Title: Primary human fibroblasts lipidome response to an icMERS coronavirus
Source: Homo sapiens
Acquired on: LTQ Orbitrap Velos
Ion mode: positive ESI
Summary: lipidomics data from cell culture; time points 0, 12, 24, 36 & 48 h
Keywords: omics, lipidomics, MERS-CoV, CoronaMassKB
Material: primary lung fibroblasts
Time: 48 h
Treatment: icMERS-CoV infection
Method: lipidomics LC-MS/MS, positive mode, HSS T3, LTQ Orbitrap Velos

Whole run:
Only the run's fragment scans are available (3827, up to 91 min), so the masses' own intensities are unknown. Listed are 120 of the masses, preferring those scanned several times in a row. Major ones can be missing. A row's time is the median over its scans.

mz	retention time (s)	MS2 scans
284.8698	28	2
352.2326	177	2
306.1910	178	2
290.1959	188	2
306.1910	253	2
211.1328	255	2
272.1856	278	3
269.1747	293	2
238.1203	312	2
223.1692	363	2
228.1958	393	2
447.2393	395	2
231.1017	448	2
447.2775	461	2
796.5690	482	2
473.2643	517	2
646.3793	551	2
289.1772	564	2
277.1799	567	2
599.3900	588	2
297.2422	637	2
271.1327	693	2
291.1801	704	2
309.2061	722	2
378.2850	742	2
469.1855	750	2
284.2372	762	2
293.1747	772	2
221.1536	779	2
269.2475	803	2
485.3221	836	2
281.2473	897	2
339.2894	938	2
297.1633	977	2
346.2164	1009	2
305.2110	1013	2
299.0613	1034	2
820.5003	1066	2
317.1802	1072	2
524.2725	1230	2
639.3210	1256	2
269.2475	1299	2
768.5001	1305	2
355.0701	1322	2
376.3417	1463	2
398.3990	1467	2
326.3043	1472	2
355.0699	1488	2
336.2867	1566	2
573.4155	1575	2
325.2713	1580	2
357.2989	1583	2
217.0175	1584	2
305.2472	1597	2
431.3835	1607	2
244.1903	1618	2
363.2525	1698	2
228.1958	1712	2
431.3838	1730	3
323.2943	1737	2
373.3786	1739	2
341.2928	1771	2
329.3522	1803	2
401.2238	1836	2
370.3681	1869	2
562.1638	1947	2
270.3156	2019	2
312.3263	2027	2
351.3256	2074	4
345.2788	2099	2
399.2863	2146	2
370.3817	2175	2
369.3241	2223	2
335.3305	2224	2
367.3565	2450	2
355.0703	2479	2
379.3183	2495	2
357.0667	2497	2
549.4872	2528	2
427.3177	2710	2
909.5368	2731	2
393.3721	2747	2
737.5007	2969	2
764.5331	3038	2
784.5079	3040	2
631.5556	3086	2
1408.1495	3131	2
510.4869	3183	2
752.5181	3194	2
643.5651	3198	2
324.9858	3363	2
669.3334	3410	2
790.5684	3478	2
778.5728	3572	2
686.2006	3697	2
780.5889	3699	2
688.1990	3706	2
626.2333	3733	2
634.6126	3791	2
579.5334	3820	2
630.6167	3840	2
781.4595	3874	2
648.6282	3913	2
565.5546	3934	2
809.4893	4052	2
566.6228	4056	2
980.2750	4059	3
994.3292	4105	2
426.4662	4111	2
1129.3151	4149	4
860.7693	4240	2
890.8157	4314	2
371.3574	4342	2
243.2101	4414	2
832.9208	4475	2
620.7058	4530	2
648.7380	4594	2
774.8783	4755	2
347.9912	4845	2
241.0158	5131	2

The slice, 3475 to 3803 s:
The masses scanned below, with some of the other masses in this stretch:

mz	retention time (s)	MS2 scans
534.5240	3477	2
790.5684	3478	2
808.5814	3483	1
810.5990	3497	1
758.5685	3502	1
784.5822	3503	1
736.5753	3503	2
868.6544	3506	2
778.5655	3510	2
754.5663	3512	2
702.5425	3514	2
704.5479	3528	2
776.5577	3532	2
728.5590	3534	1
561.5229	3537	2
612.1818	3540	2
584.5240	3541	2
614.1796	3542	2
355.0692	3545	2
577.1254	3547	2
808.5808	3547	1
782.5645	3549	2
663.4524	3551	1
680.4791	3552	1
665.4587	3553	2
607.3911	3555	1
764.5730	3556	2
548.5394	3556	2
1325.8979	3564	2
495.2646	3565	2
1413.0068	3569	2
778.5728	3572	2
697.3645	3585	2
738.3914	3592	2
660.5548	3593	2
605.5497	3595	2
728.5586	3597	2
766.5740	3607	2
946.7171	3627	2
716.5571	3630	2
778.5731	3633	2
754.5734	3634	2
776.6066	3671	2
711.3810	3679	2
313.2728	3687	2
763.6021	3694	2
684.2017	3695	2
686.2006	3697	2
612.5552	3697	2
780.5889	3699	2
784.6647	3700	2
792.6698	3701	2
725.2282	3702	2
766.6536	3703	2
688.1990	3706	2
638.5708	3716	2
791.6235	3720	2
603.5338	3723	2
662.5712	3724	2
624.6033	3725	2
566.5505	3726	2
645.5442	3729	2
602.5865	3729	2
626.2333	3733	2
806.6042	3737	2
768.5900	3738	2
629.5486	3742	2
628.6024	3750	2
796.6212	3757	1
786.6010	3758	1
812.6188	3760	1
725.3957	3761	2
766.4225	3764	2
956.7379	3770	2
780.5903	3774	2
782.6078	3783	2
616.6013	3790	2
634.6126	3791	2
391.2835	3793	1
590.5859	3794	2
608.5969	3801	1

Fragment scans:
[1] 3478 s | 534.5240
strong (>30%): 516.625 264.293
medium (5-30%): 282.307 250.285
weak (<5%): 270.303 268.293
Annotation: The ion is C35H68NO2+. This scan alone may not settle the call. Much of the strong signal is not assigned to this ion.

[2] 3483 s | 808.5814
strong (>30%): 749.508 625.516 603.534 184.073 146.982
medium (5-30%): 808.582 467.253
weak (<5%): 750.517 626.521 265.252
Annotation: Tentatively the lipid PC 36:2 (C44H84NO8P, [M+Na]+). This scan alone may not settle the call.

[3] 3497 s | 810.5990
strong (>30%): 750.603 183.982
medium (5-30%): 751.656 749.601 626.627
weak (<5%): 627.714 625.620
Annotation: Ion formula probably C46H85NO8P+. Much of the strong signal is not assigned to this ion.

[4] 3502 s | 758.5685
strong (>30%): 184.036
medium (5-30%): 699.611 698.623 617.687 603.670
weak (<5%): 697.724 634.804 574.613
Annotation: Likely the lipid PC 34:2 (C42H80NO8P, [M+H]+). This scan alone may not settle the call.

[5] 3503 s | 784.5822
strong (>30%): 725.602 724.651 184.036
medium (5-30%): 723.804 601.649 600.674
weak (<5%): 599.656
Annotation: Ion formula probably C44H83NO8P+. This scan alone may not settle the call. Much of the strong signal is not assigned to this ion.

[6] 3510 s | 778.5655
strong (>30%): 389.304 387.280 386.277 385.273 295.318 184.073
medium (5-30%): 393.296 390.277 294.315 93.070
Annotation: Ion formula probably C45H79NO7P+. What was isolated is the M+2 isotope of that ion.

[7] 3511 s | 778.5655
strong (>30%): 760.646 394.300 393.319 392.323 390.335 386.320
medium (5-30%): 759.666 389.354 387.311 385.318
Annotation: Ion formula probably C45H79NO7P+. What was isolated is the M+2 isotope of that ion.

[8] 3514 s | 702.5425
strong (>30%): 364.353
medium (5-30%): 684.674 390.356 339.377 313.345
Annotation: The ion is C39H77NO7P+. This scan alone may not settle the call. Much of the strong signal is not assigned to this ion.

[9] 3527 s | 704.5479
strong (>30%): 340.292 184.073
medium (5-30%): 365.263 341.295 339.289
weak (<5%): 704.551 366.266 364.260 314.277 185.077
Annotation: Tentatively the lipid PE O-34:2 (C39H76NO7P, [M+H]+). What was isolated is the M+2 isotope of that ion.

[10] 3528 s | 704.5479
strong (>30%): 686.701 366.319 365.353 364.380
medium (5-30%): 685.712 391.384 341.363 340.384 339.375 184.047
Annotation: Ion formula probably C39H77NO7P+. What was isolated is the M+2 isotope of that ion.

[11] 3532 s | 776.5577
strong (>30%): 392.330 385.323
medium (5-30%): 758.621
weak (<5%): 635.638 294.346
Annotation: The ion is C45H79NO7P+. Class: Glycerophospholipids. This scan alone may not settle the call.

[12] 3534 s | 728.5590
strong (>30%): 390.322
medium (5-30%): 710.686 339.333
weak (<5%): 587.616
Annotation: The ion is C41H79NO7P+. This scan alone may not settle the call.

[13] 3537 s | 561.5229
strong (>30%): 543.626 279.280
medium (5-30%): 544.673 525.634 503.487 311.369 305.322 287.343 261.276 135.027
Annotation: Ion formula probably C37H69O3+. This scan alone may not settle the call. Much of the strong signal is not assigned to this ion.

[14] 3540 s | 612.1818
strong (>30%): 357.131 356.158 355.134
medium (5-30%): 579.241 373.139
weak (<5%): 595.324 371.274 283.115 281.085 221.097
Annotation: Formula candidates: C29H30N3O12+ 0.11.

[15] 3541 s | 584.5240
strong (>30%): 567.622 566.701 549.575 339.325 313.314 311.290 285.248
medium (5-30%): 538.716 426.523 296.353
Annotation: Ion formula probably C35H70NO5+. Much of the strong signal is not assigned to this ion.

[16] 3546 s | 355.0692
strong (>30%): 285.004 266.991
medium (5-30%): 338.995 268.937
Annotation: Reads as siloxane background ion. This scan alone may not settle the call.

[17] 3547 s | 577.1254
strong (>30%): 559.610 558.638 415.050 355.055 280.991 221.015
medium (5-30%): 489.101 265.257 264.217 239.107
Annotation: Reads as siloxane background ion. This scan alone may not settle the call.

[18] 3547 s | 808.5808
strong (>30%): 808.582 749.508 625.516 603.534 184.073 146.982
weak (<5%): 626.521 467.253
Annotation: Tentatively the lipid PC 36:2 (C44H84NO8P, [M+Na]+). This scan alone may not settle the call.

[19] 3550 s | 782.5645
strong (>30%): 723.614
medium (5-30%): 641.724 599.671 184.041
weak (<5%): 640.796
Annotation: The ion is C42H82NNaO8P+. This scan alone may not settle the call. Much of the strong signal is not assigned to this ion.

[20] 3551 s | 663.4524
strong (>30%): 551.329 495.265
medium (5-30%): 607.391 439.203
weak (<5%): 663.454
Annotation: Assigned ions: 551.329 C34H48O4P+, 495.265 C30H40O4P+. [M+H]+ of C42H63O4P, probably Tris(2,4-di-tert-butylphenyl)phosphate, CC(C)(C)c1ccc(OP(=O)(Oc2ccc(C(C)(C)C)cc2C(C)(C)C)Oc2ccc(C(C)(C)C)cc2C(C)(C)C)c(C(C)(C)C)c1. Class: Organic phosphoric acids and derivatives.
Structure candidates for C42H63O4P [M+H]+, most likely first: Tris(2,4-di-tert-butylphenyl)phosphate, CC(C)(C)c1ccc(OP(=O)(Oc2ccc(C(C)(C)C)cc2C(C)(C)C)Oc2ccc(C(C)(C)C)cc2C(C)(C)C)c(C(C)(C)C)c1 (0.80); tris(3,5-ditert-butylphenyl) phosphate, CC(C)(C)c1cc(OP(=O)(Oc2cc(C(C)(C)C)cc(C(C)(C)C)c2)Oc2cc(C(C)(C)C)cc(C(C)(C)C)c2)cc(C(C)(C)C)c1 (0.04); not listed (0.16)

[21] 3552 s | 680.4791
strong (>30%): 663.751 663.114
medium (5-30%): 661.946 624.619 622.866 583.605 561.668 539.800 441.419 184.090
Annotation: The ion is C42H67NO4P+. This ion alone may not settle the call. Much of the strong signal is not assigned to this ion.

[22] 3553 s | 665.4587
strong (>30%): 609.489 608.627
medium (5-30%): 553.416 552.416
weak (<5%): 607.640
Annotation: The ion is C42H64O4P+. What was isolated is the M+2 isotope of that ion.

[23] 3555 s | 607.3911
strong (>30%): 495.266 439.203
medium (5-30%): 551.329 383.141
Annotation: Assigned product ions: 551.329 C34H48O4P+, 495.266 C30H40O4P+, 439.203 C26H32O4P+, 383.141 C22H24O4P+. Ion C38H56O4P+, likely [M+H]+ of C38H55O4P; structure open. Class: Organic phosphoric acids and derivatives.
Structure candidates for C38H55O4P [M+H]+, most likely first: CC(C)(C)c1ccc(OP(=O)(Oc2ccc(C(C)(C)C)cc2C(C)(C)C)Oc2ccc(C(C)(C)C)cc2C(C)(C)C)cc1 (in silico) (0.16); (2-tert-butylphenyl) bis(2,4-ditert-butylphenyl) phosphate, CC(C)(C)c1ccc(OP(=O)(Oc2ccccc2C(C)(C)C)Oc2ccc(C(C)(C)C)cc2C(C)(C)C)c(C(C)(C)C)c1 (0.04); not listed (0.80)

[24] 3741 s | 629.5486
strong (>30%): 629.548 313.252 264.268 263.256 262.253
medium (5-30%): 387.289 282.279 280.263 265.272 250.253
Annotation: No annotation.

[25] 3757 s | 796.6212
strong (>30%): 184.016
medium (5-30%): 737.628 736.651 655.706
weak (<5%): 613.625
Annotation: Ion formula probably C46H87NO7P+. This scan alone may not settle the call.

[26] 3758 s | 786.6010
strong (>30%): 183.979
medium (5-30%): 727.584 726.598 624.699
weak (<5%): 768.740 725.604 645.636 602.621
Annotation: Ion formula probably C44H85NO8P+.

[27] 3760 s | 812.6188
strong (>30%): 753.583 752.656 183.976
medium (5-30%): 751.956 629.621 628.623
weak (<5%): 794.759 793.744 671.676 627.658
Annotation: Assigned product ions: 629.621 C43H81O2+, 628.623 C39H82NO4+. Ion formula probably C46H87NO8P+. Much of the strong signal is not assigned to this ion.

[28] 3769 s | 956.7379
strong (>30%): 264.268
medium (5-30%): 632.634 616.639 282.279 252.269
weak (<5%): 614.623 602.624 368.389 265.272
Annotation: Tentatively the lipid Hex2Cer 42:1;O2 (C54H103NO13, [M+H-H2O]+).

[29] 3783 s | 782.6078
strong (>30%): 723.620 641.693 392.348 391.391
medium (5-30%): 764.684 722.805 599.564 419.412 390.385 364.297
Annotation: Ion formula probably C45H85NO7P+. This scan alone may not settle the call.

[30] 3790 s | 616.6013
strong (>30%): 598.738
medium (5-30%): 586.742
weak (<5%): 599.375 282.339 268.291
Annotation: The ion is C41H78NO2+. This scan alone may not settle the call. Much of the strong signal is not assigned to this ion.

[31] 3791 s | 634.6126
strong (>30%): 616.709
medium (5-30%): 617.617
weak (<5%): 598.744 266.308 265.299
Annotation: The ion is C41H80NO3+. This scan alone may not settle the call. Much of the strong signal is not assigned to this ion.

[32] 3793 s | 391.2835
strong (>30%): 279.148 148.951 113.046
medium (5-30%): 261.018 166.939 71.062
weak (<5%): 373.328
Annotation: Ion formula probably C24H39O4+. This scan alone may not settle the call. Much of the strong signal is not assigned to this ion.

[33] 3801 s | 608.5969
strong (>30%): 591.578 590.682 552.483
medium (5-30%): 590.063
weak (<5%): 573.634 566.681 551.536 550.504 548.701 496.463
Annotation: Ion formula probably C39H78NO3+. Much of the strong signal is not assigned to this ion.

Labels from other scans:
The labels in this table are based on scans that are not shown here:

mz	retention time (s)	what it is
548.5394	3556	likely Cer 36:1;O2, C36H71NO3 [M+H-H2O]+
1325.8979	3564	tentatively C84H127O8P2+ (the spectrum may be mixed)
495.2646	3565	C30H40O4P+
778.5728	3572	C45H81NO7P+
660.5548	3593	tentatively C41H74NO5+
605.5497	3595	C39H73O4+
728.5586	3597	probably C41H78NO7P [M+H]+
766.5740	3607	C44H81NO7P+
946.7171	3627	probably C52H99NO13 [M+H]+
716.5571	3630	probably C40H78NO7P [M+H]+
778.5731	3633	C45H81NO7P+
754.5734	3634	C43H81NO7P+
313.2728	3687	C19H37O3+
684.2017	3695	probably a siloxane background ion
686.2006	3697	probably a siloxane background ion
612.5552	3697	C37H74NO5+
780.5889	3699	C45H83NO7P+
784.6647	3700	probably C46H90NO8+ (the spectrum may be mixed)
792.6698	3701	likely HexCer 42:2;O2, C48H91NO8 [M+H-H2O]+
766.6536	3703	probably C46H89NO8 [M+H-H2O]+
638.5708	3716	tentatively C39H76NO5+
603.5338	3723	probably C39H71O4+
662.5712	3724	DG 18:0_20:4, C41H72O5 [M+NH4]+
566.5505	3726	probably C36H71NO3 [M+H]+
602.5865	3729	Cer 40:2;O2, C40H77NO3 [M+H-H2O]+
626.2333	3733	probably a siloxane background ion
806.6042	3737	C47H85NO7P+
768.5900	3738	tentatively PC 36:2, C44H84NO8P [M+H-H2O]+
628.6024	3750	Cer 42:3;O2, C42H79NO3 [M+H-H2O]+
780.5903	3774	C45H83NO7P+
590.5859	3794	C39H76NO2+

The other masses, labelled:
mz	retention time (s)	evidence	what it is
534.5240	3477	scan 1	probably C35H68NO2+ (the spectrum may be mixed)
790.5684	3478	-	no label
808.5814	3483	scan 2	tentatively PC 36:2, C44H84NO8P [M+Na]+
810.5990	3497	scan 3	tentatively C46H85NO8P+ (the spectrum may be mixed)
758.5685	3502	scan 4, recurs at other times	likely PC 34:2, C42H80NO8P [M+H]+ (perhaps background, or a peak's tail)
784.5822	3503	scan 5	tentatively C44H83NO8P+ (the spectrum may be mixed)
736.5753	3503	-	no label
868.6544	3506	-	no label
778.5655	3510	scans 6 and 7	perhaps an isotope peak of C45H79NO7P+
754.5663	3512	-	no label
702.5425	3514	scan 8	probably C39H77NO7P+ (the spectrum may be mixed)
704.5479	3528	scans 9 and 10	perhaps an isotope peak of C39H77NO7P+
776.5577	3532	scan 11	probably C45H79NO7P+
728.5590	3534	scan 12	probably C41H79NO7P+
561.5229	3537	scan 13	tentatively C37H69O3+ (the spectrum may be mixed)
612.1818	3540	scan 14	no label
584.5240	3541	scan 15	tentatively C35H70NO5+ (the spectrum may be mixed)
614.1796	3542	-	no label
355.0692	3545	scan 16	probably a siloxane background ion
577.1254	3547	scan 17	probably a siloxane background ion
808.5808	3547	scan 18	tentatively PC 36:2, C44H84NO8P [M+Na]+
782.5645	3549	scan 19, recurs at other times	probably C42H82NNaO8P+ (the spectrum may be mixed) (perhaps background, or a peak's tail)
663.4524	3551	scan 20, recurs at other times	likely Tris(2,4-di-tert-butylphenyl)phosphate, C42H63O4P [M+H]+, usually a lab contaminant (perhaps background, or a peak's tail)
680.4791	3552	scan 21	probably C42H67NO4P+ (the spectrum may be mixed)
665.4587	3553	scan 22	perhaps an isotope peak of C42H64O4P+
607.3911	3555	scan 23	probably C38H55O4P [M+H]+
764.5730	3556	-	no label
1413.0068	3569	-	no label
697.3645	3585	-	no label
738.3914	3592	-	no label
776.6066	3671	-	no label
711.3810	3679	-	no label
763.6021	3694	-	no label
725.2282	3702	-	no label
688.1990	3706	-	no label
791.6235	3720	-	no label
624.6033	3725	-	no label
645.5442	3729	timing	probably [M+H]+ of the molecule that gives 662.5712 (DG 18:0_20:4)
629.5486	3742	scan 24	no label
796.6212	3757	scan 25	tentatively C46H87NO7P+
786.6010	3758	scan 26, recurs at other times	tentatively C44H85NO8P+ (perhaps background, or a peak's tail)
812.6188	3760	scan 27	tentatively C46H87NO8P+ (the spectrum may be mixed)
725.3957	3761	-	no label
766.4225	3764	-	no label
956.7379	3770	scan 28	tentatively Hex2Cer 42:1;O2, C54H103NO13 [M+H-H2O]+
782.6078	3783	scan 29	tentatively C45H85NO7P+
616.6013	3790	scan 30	probably C41H78NO2+ (the spectrum may be mixed)
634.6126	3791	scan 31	probably C41H80NO3+ (the spectrum may be mixed)
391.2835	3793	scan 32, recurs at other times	tentatively C24H39O4+ (the spectrum may be mixed) (perhaps background, or a peak's tail)
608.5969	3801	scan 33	tentatively C39H78NO3+ (the spectrum may be mixed)

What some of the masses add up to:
- At 3724 s, 2 masses probably come from one molecule, DG 18:0_20:4 (C41H72O5): 662.5712 [M+NH4]+ and 645.5442 [M+H]+.